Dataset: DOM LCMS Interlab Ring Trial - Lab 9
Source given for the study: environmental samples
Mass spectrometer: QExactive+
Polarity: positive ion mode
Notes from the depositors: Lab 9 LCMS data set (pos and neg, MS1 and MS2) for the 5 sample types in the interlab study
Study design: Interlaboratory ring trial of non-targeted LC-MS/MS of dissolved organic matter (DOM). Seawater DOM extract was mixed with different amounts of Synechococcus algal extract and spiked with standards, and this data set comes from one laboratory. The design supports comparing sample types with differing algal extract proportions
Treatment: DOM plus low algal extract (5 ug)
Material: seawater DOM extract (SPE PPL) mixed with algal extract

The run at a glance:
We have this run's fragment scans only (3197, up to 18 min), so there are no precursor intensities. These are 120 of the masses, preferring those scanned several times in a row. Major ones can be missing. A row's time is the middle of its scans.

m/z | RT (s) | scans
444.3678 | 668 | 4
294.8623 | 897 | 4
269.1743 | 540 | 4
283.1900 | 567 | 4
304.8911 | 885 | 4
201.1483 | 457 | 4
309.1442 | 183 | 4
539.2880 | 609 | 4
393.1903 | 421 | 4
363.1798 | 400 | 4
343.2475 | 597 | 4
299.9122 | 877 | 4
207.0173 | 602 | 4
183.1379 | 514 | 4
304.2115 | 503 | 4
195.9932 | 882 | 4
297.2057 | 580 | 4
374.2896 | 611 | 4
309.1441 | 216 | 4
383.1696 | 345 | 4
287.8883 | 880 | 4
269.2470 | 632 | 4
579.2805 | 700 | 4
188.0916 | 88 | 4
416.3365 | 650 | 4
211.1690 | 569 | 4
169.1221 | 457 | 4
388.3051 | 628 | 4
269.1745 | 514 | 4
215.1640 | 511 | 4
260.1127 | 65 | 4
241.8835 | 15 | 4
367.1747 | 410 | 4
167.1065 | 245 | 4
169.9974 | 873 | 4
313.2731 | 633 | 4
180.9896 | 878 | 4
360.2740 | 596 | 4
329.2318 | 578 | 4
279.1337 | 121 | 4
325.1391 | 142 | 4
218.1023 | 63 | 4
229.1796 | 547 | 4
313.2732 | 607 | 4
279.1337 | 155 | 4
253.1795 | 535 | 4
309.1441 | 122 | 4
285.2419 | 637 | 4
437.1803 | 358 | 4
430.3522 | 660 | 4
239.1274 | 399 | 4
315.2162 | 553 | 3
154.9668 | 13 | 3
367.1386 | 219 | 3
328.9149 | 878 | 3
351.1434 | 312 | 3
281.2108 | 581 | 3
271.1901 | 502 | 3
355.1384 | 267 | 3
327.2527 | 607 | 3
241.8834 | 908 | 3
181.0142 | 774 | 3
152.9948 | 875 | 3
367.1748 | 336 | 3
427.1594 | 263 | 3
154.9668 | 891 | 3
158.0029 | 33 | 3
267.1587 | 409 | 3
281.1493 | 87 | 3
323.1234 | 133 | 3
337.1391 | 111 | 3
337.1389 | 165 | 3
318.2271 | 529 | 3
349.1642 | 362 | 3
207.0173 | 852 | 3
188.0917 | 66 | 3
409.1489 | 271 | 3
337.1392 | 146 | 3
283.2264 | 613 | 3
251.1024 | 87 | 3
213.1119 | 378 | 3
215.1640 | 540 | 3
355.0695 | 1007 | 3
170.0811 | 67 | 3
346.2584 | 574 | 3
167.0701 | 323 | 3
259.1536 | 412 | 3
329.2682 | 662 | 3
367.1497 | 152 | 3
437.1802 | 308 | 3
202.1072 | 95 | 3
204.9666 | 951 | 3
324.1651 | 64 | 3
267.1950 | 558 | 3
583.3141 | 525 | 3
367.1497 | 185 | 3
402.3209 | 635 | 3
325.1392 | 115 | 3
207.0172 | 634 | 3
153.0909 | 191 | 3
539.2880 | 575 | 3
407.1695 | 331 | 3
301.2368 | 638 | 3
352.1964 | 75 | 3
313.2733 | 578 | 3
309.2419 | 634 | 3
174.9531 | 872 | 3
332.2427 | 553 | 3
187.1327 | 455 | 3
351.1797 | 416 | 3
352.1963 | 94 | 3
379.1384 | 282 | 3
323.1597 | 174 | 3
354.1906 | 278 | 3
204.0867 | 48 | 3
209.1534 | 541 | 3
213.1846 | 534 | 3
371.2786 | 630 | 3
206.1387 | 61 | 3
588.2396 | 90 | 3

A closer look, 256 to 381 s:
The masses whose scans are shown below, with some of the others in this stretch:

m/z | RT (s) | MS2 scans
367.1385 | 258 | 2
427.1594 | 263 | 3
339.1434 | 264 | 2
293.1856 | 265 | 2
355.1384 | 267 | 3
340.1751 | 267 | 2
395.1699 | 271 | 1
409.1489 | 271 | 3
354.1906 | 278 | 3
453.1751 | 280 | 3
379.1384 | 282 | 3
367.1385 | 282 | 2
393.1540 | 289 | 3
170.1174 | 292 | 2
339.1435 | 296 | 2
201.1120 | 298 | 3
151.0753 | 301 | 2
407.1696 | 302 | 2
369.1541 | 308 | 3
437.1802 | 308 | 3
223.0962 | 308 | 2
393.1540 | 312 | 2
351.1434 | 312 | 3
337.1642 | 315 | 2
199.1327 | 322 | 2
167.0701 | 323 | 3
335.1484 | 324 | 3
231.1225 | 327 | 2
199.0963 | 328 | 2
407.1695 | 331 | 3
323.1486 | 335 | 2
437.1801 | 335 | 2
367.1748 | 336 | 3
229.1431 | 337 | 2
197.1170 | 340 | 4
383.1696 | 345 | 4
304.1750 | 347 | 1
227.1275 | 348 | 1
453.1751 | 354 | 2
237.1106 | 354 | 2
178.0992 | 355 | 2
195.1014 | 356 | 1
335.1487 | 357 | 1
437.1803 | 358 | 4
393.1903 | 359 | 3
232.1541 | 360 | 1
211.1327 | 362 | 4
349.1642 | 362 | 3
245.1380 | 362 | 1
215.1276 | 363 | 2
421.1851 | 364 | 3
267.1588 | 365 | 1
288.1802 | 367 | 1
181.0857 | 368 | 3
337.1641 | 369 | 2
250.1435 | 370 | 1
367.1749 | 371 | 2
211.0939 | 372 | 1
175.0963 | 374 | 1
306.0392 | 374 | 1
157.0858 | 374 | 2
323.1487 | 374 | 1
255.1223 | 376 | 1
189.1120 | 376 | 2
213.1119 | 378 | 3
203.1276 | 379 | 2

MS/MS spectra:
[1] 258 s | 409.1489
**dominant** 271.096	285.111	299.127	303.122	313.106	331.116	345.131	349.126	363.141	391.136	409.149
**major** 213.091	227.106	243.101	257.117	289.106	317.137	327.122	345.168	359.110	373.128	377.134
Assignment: Composition C20H25O9+; not identified further. A better scan would help confirm this.

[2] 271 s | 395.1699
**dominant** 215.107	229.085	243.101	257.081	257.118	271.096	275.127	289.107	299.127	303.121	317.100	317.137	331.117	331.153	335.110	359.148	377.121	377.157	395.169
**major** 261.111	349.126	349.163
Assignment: Composition C20H27O8+; not identified further. A better scan would help confirm this.

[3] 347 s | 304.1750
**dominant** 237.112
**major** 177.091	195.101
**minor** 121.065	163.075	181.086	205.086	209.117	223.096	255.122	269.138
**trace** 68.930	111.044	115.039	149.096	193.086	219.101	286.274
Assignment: Ion C14H26NO6+, likely [M+NH4]+ of C14H22O6; structure open.
Peaks:
269.138 C14H21O5+
255.122 C13H19O5+
237.112 C13H17O4+
223.096 C12H15O4+
209.117 C12H17O3+
205.086 C12H13O3+
195.101 C11H15O3+
177.091 C11H13O2+
163.075 C10H11O2+
149.096 C10H13O+
121.065 C8H9O+

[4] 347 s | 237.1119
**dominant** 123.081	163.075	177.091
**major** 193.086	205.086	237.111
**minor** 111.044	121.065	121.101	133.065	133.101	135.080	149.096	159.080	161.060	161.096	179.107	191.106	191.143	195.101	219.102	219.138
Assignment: Composition C13H17O4+; not identified further.
Peaks:
237.111 C13H17O4+ precursor
219.102 C13H15O3+
205.086 C12H13O3+
195.101 C11H15O3+
193.086 C11H13O3+
191.106 C12H15O2+
179.107 C11H15O2+
177.091 C11H13O2+
163.075 C10H11O2+
161.096 C11H13O+
161.060 C10H9O2+
159.080 C11H11O+
149.096 C10H13O+
135.080 C9H11O+
133.101 C10H13+
133.065 C9H9O+
123.081 C8H11O+
121.101 C9H13+
121.065 C8H9O+
111.044 C6H7O2+

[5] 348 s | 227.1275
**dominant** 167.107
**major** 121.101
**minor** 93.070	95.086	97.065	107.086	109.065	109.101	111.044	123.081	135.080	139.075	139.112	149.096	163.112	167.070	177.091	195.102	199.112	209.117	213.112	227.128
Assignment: Ion C12H19O4+, likely [M+H]+ of C12H18O4; structure open.
Peaks:
227.128 C12H19O4+ precursor
213.112 C11H17O4+
209.117 C12H17O3+
195.102 C11H15O3+
177.091 C11H13O2+
167.107 C10H15O2+
167.070 C9H11O3+
163.112 C11H15O+
149.096 C10H13O+
139.112 C9H15O+
139.075 C8H11O2+
135.080 C9H11O+
123.081 C8H11O+
121.101 C9H13+
111.044 C6H7O2+
109.101 C8H13+
109.065 C7H9O+
107.086 C8H11+
97.065 C6H9O+
95.086 C7H11+
93.070 C7H9+

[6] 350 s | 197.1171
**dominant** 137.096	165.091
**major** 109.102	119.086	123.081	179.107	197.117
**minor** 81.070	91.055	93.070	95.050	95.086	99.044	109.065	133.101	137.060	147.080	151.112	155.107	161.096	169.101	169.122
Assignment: Composition C11H17O3+; not identified further.
Peaks:
197.117 C11H17O3+ precursor
179.107 C11H15O2+
169.122 C10H17O2+
165.091 C10H13O2+
161.096 C11H13O+
155.107 C9H15O2+
151.112 C10H15O+
147.080 C10H11O+
137.096 C9H13O+
137.060 C8H9O2+
133.101 C10H13+
123.081 C8H11O+
119.086 C9H11+
109.102 C8H13+
109.065 C7H9O+
99.044 C5H7O2+
95.086 C7H11+
95.050 C6H7O+
93.070 C7H9+
91.055 C7H7+
81.070 C6H9+

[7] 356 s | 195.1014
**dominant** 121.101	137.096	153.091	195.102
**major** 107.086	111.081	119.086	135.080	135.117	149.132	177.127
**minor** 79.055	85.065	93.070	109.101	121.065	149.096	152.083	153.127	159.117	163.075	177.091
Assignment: Composition C11H15O3+; not identified further.
Peaks:
195.102 C11H15O3+ precursor
177.091 C11H13O2+
163.075 C10H11O2+
153.091 C9H13O2+
152.083 C9H12O2+•
149.096 C10H13O+
137.096 C9H13O+
135.080 C9H11O+
121.101 C9H13+
121.065 C8H9O+
119.086 C9H11+
111.081 C7H11O+
109.101 C8H13+
107.086 C8H11+
93.070 C7H9+
85.065 C5H9O+
79.055 C6H7+

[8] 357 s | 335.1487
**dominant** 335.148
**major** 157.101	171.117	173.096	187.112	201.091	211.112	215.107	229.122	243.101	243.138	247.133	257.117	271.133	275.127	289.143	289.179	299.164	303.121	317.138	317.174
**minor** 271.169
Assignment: Composition C18H23O6+; not identified further.
Peaks:
335.148 C18H23O6+ precursor
317.138 C18H21O5+
289.143 C17H21O4+
271.133 C17H19O3+
257.117 C16H17O3+
247.133 C15H19O3+
243.138 C16H19O2+
243.101 C15H15O3+
229.122 C15H17O2+
215.107 C14H15O2+
211.112 C15H15O+
201.091 C13H13O2+
187.112 C13H15O+
173.096 C12H13O+
171.117 C13H15+
157.101 C12H13+

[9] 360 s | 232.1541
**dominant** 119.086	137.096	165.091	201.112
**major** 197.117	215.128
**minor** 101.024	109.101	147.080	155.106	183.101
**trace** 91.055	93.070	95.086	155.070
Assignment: Ion C11H22NO4+, likely [M+NH4]+ of C11H18O4; structure open.
Peaks:
215.128 C11H19O4+
201.112 C10H17O4+
197.117 C11H17O3+
183.101 C10H15O3+
165.091 C10H13O2+
155.106 C9H15O2+
147.080 C10H11O+
137.096 C9H13O+
119.086 C9H11+
109.101 C8H13+
101.024 C4H5O3+
95.086 C7H11+

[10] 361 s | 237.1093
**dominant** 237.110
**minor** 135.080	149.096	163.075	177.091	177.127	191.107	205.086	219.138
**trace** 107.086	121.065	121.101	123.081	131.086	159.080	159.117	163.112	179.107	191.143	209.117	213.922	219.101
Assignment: Ion C11H18NaO4+, likely [M+Na]+ of C11H18O4; structure open. Another ion of the same compound would help confirm this.
Peaks:
237.110 C11H18NaO4+ precursor
179.107 C11H15O2+
177.091 C11H13O2+
163.112 C11H15O+
163.075 C10H11O2+
159.080 C11H11O+
149.096 C10H13O+
135.080 C9H11O+
131.086 C10H11+
123.081 C8H11O+
121.101 C9H13+
121.065 C8H9O+
107.086 C8H11+

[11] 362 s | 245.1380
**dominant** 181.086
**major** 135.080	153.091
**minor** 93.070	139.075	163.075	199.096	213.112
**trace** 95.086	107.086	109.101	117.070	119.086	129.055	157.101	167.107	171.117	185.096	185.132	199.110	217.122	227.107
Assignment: Ion C12H21O5+, likely [M+H]+ of C12H20O5; structure open.
Peaks:
213.112 C11H17O4+
199.096 C10H15O4+
181.086 C10H13O3+
167.107 C10H15O2+
163.075 C10H11O2+
153.091 C9H13O2+
139.075 C8H11O2+
135.080 C9H11O+
93.070 C7H9+

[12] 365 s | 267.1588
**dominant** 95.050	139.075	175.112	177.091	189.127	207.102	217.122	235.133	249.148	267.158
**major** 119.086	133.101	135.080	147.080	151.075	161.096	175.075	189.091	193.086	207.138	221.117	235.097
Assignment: Composition C15H23O4+; not identified further.
Peaks:
267.158 C15H23O4+ precursor
249.148 C15H21O3+
235.133 C14H19O3+
221.117 C13H17O3+
217.122 C14H17O2+
207.138 C13H19O2+
207.102 C12H15O3+
193.086 C11H13O3+
189.127 C13H17O+
189.091 C12H13O2+
177.091 C11H13O2+
175.112 C12H15O+
161.096 C11H13O+
151.075 C9H11O2+
147.080 C10H11O+
139.075 C8H11O2+
135.080 C9H11O+
133.101 C10H13+
119.086 C9H11+
95.050 C6H7O+

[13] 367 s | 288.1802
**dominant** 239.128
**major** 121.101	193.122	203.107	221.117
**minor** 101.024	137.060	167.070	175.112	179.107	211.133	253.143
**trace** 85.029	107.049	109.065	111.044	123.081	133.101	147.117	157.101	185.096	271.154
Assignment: Ion C14H26NO5+, likely [M+NH4]+ of C14H22O5; structure open.
Peaks:
271.154 C14H23O5+
253.143 C14H21O4+
239.128 C13H19O4+
221.117 C13H17O3+
211.133 C12H19O3+
203.107 C13H15O2+
193.122 C12H17O2+
179.107 C11H15O2+
175.112 C12H15O+
137.060 C8H9O2+
123.081 C8H11O+
121.101 C9H13+
111.044 C6H7O2+
101.024 C4H5O3+

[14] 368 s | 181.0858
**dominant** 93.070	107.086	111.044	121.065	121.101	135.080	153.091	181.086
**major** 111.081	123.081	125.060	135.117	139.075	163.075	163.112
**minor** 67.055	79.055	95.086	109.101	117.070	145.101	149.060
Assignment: Composition C10H13O3+; not identified further.
Peaks:
181.086 C10H13O3+ precursor
163.075 C10H11O2+
153.091 C9H13O2+
149.060 C9H9O2+
139.075 C8H11O2+
135.080 C9H11O+
125.060 C7H9O2+
123.081 C8H11O+
121.065 C8H9O+
117.070 C9H9+
111.081 C7H11O+
111.044 C6H7O2+
109.101 C8H13+
107.086 C8H11+
95.086 C7H11+
93.070 C7H9+
79.055 C6H7+
67.055 C5H7+

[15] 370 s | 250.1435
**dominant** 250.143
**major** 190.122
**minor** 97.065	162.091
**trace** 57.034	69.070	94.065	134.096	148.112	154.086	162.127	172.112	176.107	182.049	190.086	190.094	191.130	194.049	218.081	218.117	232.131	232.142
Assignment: Composition C14H20NO3+; not identified further.
Peaks:
250.143 C14H20NO3+ precursor
191.130 C12H17NO+•
190.122 C12H16NO+
190.086 C11H12NO2+
176.107 C11H14NO+
172.112 C12H14N+
162.127 C11H16N+
162.091 C10H12NO+
148.112 C10H14N+
134.096 C9H12N+
97.065 C6H9O+
94.065 C6H8N+
69.070 C5H9+
57.034 C3H5O+

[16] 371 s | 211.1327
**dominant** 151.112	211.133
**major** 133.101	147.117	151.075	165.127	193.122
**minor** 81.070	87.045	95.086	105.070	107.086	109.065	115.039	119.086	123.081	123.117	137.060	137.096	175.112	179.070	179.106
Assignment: Ion C12H19O3+, likely [M+H]+ of C12H18O3; structure open.
Peaks:
211.133 C12H19O3+ precursor
193.122 C12H17O2+
179.106 C11H15O2+
175.112 C12H15O+
165.127 C11H17O+
151.112 C10H15O+
151.075 C9H11O2+
147.117 C11H15+
137.096 C9H13O+
137.060 C8H9O2+
133.101 C10H13+
123.117 C9H15+
123.081 C8H11O+
119.086 C9H11+
115.039 C5H7O3+
109.065 C7H9O+
107.086 C8H11+
105.070 C8H9+
95.086 C7H11+
87.045 C4H7O2+
81.070 C6H9+

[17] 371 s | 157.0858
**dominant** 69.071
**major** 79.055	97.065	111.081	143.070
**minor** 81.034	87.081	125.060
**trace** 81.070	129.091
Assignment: Composition C8H13O3+; not identified further. Possibly formed in the source.
Peaks:
143.070 C7H11O3+
125.060 C7H9O2+
111.081 C7H11O+
97.065 C6H9O+
87.081 C5H11O+
81.034 C5H5O+
79.055 C6H7+
69.071 C5H9+

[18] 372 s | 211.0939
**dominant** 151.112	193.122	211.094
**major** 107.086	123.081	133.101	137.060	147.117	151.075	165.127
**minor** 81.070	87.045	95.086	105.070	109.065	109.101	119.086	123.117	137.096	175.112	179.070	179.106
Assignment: Ion C9H16NaO4+, likely [M+Na]+ of C9H16O4; structure open.

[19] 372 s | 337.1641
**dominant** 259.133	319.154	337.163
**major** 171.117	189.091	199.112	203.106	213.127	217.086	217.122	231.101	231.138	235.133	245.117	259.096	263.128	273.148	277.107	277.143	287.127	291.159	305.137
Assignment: Mass differences fit H2O to 319.154, CH2O2 to 291.159, C2H4O2 to 277.143, CH2O2 + H2O to 273.148. Formula: undetermined. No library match.

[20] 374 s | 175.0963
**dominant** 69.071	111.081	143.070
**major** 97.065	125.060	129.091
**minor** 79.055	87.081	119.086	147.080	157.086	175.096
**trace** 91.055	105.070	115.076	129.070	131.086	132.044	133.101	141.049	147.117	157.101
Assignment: Composition C8H15O4+; not identified further. Possibly formed in the source.
Peaks:
175.096 C8H15O4+ precursor
157.086 C8H13O3+
143.070 C7H11O3+
129.091 C7H13O2+
125.060 C7H9O2+
111.081 C7H11O+
97.065 C6H9O+
87.081 C5H11O+
79.055 C6H7+
69.071 C5H9+

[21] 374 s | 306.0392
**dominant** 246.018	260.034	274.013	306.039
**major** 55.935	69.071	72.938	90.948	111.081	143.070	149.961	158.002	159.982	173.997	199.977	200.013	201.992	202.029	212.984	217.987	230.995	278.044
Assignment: Reads as iron adduct ion (FeC10H18O7+).

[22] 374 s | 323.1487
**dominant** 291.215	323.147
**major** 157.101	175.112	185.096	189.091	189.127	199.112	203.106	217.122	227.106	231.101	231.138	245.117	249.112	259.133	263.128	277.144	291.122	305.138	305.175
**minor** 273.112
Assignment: Ion C17H23O6+, likely [M+H]+ of C17H22O6; structure open.
Peaks:
323.147 C17H23O6+ precursor
305.138 C17H21O5+
277.144 C16H21O4+
273.112 C16H17O4+
263.128 C15H19O4+
259.133 C16H19O3+
249.112 C14H17O4+
245.117 C15H17O3+
231.138 C15H19O2+
231.101 C14H15O3+
227.106 C15H15O2+
217.122 C14H17O2+
203.106 C13H15O2+
199.112 C14H15O+
189.127 C13H17O+
189.091 C12H13O2+
185.096 C13H13O+
175.112 C12H15O+
157.101 C12H13+

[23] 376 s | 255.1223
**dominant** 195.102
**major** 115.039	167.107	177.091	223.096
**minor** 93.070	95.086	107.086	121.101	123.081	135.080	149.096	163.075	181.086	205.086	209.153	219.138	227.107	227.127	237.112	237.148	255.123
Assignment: Ion C13H19O5+, likely [M+H]+ of C13H18O5; structure open.
Peaks:
255.123 C13H19O5+ precursor
237.112 C13H17O4+
227.127 C12H19O4+
223.096 C12H15O4+
205.086 C12H13O3+
195.102 C11H15O3+
181.086 C10H13O3+
177.091 C11H13O2+
167.107 C10H15O2+
163.075 C10H11O2+
149.096 C10H13O+
135.080 C9H11O+
123.081 C8H11O+
121.101 C9H13+
115.039 C5H7O3+
107.086 C8H11+
95.086 C7H11+
93.070 C7H9+

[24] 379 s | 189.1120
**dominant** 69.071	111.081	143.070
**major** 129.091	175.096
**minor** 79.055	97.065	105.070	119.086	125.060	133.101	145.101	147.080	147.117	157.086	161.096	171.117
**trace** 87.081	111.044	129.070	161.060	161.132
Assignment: Appears at about the same time as scan 18, and the two masses fit one molecule, C9H16O4, as [M+Na]+ there and [M+H]+ here. So this ion is probably C9H17O4+.
Peaks:
175.096 C8H15O4+
157.086 C8H13O3+
143.070 C7H11O3+
129.091 C7H13O2+
125.060 C7H9O2+
111.081 C7H11O+
111.044 C6H7O2+
105.070 C8H9+
97.065 C6H9O+
87.081 C5H11O+
79.055 C6H7+
69.071 C5H9+

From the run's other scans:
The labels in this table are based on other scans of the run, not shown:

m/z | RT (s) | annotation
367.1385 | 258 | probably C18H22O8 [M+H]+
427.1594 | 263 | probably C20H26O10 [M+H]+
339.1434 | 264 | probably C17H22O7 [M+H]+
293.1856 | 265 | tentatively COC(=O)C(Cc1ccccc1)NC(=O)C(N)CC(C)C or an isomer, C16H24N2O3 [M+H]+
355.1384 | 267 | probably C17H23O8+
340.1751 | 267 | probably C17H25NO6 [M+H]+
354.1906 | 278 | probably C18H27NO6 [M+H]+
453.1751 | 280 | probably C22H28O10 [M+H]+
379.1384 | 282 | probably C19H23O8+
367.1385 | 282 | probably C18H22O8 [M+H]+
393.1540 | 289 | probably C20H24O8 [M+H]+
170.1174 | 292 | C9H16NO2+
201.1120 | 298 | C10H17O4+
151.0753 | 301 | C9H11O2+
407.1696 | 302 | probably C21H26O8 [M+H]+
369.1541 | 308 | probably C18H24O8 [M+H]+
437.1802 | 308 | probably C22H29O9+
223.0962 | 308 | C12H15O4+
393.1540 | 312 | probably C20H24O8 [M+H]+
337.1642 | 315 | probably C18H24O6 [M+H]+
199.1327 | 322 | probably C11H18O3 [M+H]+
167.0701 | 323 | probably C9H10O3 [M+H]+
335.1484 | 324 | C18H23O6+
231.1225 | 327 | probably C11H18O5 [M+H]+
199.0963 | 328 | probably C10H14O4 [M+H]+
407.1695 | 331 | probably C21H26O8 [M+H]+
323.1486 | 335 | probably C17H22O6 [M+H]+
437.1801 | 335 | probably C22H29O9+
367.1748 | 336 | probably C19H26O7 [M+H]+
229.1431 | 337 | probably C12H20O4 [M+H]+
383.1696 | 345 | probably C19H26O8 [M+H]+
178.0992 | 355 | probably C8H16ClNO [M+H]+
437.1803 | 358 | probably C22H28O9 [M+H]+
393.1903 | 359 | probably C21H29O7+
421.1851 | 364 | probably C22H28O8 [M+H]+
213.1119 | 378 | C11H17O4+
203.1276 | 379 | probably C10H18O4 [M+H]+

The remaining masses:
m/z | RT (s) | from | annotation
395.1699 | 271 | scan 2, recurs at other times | probably C20H27O8+ (perhaps background, or a peak's tail)
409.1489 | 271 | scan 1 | probably C20H25O9+
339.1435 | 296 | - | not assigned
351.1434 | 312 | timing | probably [M+H-H2O]+ of the molecule that gives 369.1541 (C18H24O8)
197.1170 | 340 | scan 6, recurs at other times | C11H17O3+ (perhaps background, or a peak's tail)
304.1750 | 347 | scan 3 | probably C14H22O6 [M+NH4]+
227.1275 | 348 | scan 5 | probably C12H18O4 [M+H]+
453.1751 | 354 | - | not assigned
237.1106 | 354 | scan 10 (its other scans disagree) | probably C11H18O4 [M+Na]+
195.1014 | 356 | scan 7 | C11H15O3+
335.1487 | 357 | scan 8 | C18H23O6+
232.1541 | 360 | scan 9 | probably C11H18O4 [M+NH4]+
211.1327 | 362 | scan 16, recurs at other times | probably C12H18O3 [M+H]+ (perhaps background, or a peak's tail)
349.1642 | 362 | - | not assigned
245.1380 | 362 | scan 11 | probably C12H20O5 [M+H]+
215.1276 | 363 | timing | probably [M+H]+ of the molecule that gives 232.1541 (C11H18O4)
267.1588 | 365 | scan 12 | C15H23O4+
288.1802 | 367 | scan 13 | probably C14H22O5 [M+NH4]+
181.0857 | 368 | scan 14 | C10H13O3+
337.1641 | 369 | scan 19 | not assigned
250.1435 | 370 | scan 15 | C14H20NO3+
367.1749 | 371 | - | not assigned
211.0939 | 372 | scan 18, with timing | probably [M+Na]+ of the molecule that gives 189.1120 (C9H16O4)
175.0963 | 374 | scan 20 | C8H15O4+
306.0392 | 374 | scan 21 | probably an iron adduct ion
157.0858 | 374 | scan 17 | C8H13O3+
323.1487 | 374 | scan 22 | probably C17H22O6 [M+H]+
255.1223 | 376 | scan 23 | probably C13H18O5 [M+H]+
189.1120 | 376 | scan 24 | probably C9H16O4 [M+H]+

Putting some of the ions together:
- At 308 s, 2 masses probably come from one molecule, C18H24O8: 369.1541 [M+H]+ and 351.1434 [M+H-H2O]+.
- At 360 s, 2 masses probably come from one molecule, C11H18O4: 232.1541 [M+NH4]+ and 215.1276 [M+H]+.
- At 376 s, 2 masses probably come from one molecule, C9H16O4: 189.1120 [M+H]+ and 211.0939 [M+Na]+.